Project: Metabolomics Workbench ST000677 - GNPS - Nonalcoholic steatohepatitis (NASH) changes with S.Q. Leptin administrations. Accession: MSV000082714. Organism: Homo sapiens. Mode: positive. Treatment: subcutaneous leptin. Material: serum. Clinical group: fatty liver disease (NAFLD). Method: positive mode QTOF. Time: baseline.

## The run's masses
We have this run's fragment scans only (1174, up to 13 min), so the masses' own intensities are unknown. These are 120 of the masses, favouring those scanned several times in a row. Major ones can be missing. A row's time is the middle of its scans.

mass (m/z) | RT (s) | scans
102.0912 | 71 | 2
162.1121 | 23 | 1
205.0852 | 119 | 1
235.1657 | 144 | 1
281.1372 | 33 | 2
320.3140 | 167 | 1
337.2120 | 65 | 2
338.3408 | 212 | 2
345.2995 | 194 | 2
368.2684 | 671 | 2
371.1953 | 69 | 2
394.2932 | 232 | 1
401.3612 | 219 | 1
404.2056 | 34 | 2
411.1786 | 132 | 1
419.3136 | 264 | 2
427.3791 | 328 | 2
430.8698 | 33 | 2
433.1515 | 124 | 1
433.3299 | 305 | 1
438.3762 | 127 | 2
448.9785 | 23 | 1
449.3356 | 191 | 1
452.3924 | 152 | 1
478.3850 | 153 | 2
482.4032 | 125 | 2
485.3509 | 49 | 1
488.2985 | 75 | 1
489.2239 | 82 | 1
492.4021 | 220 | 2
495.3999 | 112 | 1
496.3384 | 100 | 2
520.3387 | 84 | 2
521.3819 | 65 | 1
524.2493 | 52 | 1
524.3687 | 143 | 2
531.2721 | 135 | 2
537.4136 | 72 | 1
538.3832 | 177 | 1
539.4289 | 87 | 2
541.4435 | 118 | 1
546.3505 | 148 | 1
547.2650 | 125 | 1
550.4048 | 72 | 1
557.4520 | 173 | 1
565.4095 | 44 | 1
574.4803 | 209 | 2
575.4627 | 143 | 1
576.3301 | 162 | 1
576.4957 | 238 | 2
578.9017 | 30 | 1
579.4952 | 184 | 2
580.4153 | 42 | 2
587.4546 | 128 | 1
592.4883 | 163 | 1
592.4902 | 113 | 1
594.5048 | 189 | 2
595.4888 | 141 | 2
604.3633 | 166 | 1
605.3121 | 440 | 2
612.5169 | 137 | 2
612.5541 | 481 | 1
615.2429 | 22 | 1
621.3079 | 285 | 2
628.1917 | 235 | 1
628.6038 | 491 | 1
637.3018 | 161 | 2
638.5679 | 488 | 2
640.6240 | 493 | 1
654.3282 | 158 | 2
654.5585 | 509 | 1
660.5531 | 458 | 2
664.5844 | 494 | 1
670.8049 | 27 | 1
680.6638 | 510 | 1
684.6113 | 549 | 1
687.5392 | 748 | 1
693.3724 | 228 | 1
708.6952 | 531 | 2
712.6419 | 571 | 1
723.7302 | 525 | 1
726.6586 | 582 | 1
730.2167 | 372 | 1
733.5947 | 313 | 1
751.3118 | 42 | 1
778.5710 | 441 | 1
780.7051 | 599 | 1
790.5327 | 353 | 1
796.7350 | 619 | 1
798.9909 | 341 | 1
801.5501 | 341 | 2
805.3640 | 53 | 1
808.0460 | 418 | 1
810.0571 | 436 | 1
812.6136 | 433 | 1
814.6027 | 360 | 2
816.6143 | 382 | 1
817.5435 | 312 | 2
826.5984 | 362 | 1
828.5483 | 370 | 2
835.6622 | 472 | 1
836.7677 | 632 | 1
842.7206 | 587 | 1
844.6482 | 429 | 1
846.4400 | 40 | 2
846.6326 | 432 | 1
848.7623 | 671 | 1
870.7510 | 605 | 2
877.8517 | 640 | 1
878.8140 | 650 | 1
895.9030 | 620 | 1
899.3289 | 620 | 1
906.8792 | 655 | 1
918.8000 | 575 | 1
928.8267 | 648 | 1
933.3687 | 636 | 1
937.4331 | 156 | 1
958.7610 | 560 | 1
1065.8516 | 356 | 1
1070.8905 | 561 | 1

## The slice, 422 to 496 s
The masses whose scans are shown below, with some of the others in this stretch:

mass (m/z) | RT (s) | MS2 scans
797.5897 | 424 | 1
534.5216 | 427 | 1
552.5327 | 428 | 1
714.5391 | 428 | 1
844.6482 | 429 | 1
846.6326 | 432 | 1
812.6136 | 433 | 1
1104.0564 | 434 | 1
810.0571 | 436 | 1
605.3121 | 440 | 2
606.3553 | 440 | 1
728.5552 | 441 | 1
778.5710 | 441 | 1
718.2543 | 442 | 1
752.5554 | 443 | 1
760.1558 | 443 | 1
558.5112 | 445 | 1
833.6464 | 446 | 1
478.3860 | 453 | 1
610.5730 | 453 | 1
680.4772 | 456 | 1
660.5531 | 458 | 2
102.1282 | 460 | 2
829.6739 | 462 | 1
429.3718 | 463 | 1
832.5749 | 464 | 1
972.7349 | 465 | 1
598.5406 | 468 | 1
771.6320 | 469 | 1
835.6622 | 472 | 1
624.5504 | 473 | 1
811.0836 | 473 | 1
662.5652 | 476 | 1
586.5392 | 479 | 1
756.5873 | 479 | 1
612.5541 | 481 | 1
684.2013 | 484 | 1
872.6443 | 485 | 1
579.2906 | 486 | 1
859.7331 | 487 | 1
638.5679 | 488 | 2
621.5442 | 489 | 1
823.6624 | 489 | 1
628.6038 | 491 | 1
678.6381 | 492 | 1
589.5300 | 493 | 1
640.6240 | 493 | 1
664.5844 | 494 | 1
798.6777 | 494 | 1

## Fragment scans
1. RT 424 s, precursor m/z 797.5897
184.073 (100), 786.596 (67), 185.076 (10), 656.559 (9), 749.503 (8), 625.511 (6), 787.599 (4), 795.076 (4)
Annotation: Tentatively the lipid SM 38:1;O2 (C43H87N2O6P, [M+K]+). Another ion of the same compound would help confirm this. Confidence 0.63.

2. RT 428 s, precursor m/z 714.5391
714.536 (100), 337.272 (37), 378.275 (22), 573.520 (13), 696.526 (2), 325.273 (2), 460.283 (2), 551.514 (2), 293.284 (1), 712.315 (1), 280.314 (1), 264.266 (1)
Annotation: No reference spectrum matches. Formula candidates: C42H72N3O6+ 0.09.

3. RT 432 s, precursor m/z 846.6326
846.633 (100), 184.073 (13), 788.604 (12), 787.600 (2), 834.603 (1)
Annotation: Probably PC O-42:7, C50H88NO7P, as [M+H]+. A better scan would help confirm this. Confidence 0.77.
Peaks: 184.073: C5H15NO4P+ | 787.600: C48H84O6P+ (C2H5NO lost) | 788.604: C48H85O6P+• | 846.633: C50H89NO7P+ precursor

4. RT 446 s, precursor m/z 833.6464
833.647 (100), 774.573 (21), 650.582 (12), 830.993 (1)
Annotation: Ion formula C47H91N2NaO6P+; adduct and structure open. A better scan would help confirm this.

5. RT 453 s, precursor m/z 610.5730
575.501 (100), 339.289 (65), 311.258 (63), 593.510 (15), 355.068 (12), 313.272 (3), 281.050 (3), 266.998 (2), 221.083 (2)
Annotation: Ion formula C38H76NO4+; adduct and structure open. Confidence 0.94. Class: Glycerolipids.
Peaks: 311.258: C19H35O3+ | 339.289: C21H39O3+

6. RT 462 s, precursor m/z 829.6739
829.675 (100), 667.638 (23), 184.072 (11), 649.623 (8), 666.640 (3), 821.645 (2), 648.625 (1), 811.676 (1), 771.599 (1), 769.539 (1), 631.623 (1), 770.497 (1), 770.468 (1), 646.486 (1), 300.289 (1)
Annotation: Tentatively the lipid SM 42:2;O3 (C47H93N2O7P, [M+H]+). Confidence 0.62.
Peaks: 648.625: C42H82NO3+ (C5H12NO4P lost) | 649.623: C41H81N2O3+ (C6H13O4P lost) | 666.640: C42H84NO4+ (C5H10NO3P lost) | 667.638: C46H83O2+ | 829.675: C47H94N2O7P+ precursor

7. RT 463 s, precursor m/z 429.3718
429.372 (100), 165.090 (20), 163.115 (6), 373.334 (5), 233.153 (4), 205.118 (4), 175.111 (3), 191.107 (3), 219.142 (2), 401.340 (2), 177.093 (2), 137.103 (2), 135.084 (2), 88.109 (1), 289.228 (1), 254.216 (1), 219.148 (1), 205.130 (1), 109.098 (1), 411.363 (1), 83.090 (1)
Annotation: Ion formula C29H49O2+; adduct and structure open.

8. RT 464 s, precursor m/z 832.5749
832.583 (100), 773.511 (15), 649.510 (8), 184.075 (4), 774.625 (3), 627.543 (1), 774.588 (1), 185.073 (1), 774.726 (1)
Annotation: Ion C46H84NNaO8P+, likely [M+Na]+ of C46H84NO8P; structure open. Confidence 0.79. Class: Glycerophospholipids. A better scan would help confirm this.
Peaks: 184.075: C12H10NO+ | 627.543: C36H77NaO4P+ | 773.511: C43H75NaO8P+ (C3H9N lost) | 832.583: C46H84NNaO8P+ precursor

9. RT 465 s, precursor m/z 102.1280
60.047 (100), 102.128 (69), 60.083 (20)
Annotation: Tentative composition C6H16N+.

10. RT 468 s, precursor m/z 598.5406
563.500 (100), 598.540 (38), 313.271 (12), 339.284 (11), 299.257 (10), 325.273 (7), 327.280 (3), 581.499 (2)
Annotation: Tentative composition C36H72NO5+. A better scan would help confirm this.

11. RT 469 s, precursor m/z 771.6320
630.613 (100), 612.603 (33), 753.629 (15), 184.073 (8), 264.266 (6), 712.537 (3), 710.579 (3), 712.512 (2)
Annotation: Tentative composition C44H88N2O6P+. A better scan would help confirm this.

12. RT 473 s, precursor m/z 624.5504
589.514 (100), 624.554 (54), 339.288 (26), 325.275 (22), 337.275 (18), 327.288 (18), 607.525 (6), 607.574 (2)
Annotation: Tentative composition C38H74NO5+. A better scan would help confirm this.

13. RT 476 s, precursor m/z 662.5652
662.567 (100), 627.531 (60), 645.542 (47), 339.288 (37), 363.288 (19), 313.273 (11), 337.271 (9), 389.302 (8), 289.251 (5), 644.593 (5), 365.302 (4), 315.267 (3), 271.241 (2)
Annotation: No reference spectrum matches. Formula candidates: C39H77NNaO5+ 0.18. Neutral losses: NH3 to 645.542, H2O + NH3 to 627.531.

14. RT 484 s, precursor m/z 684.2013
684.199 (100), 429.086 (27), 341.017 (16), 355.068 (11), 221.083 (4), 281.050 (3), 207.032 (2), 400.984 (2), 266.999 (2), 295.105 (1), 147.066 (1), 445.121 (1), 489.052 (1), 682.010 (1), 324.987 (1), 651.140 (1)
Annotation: Reads as siloxane background ion. Confidence 0.95.

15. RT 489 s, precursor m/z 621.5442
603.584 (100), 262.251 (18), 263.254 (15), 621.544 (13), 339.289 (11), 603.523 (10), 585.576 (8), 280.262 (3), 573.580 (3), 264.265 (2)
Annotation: Tentative composition C39H73O5+. Some main peaks are unassigned, so the spectrum may be mixed.

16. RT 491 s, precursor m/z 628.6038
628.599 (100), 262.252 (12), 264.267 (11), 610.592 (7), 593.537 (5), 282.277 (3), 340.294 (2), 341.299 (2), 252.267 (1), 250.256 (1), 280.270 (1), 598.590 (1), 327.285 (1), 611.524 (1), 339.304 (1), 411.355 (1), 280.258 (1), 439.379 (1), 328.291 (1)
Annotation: Tentative composition C42H78NO2+. Another ion of the same compound would help confirm this.

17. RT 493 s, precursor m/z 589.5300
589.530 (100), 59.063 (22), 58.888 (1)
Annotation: Tentative composition C37H69N2O3+. Another ion of the same compound would help confirm this.

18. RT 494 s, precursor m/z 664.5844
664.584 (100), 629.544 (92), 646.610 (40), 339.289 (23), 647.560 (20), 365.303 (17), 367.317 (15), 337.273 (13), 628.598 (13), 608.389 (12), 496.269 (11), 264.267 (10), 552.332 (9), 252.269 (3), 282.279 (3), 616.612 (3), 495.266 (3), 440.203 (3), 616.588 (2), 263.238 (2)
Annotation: Ion formula C41H78NO5+; adduct and structure open. A better scan would help confirm this.

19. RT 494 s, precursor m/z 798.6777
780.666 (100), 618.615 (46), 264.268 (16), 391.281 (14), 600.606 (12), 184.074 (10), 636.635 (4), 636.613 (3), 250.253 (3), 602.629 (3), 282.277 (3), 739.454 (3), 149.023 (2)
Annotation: Ion formula C47H92NO8+; adduct and structure open. A better scan would help confirm this.

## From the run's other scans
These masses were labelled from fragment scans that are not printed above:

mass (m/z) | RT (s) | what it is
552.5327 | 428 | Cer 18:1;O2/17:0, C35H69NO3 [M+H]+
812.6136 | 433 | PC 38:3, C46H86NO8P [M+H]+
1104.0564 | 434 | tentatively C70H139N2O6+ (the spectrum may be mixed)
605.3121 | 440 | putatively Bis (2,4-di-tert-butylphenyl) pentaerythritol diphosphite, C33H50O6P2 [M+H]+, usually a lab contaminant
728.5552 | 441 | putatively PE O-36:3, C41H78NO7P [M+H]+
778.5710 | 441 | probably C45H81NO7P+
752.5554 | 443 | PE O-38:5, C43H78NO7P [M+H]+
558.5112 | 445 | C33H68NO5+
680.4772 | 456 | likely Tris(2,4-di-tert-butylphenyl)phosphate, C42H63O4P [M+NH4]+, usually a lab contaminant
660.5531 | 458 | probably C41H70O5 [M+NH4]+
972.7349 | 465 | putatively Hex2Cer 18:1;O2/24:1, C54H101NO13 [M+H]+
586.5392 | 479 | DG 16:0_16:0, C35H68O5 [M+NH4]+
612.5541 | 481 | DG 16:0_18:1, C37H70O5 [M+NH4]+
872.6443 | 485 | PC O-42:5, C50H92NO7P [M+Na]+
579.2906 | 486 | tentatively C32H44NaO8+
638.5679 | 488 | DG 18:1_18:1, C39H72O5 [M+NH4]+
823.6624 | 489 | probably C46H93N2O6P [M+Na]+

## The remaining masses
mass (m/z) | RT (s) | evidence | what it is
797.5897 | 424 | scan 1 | tentatively SM 38:1;O2, C43H87N2O6P [M+K]+
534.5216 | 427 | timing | probably [M+H-H2O]+ of the molecule that gives 552.5327 (Cer 18:1;O2/17:0)
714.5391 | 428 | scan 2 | not assigned
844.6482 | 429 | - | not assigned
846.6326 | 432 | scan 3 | likely PC O-42:7, C50H88NO7P [M+H]+
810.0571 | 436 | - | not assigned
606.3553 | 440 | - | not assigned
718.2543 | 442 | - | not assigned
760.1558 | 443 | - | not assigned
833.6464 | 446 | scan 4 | probably C47H91N2NaO6P+
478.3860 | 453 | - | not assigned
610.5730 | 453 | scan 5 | C38H76NO4+
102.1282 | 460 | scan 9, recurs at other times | tentatively C6H16N+ (perhaps background, or a peak's tail)
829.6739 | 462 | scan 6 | tentatively SM 42:2;O3, C47H93N2O7P [M+H]+
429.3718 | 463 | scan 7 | probably C29H49O2+
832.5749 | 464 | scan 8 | probably C46H84NO8P [M+Na]+
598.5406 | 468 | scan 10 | tentatively C36H72NO5+
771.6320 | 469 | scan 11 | tentatively C44H88N2O6P+
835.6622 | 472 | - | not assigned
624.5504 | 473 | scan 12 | tentatively C38H74NO5+
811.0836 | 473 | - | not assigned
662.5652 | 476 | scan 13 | not assigned
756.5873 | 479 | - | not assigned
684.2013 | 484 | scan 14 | probably a siloxane background ion
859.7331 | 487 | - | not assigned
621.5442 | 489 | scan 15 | tentatively C39H73O5+ (the spectrum may be mixed)
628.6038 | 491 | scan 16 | tentatively C42H78NO2+
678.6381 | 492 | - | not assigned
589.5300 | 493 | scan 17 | tentatively C37H69N2O3+
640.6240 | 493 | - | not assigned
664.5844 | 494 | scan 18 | probably C41H78NO5+
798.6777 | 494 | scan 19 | probably C47H92NO8+

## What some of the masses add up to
- At 428 s, 2 masses probably come from one molecule, Cer 18:1;O2/17:0 (C35H69NO3): 552.5327 [M+H]+ and 534.5216 [M+H-H2O]+.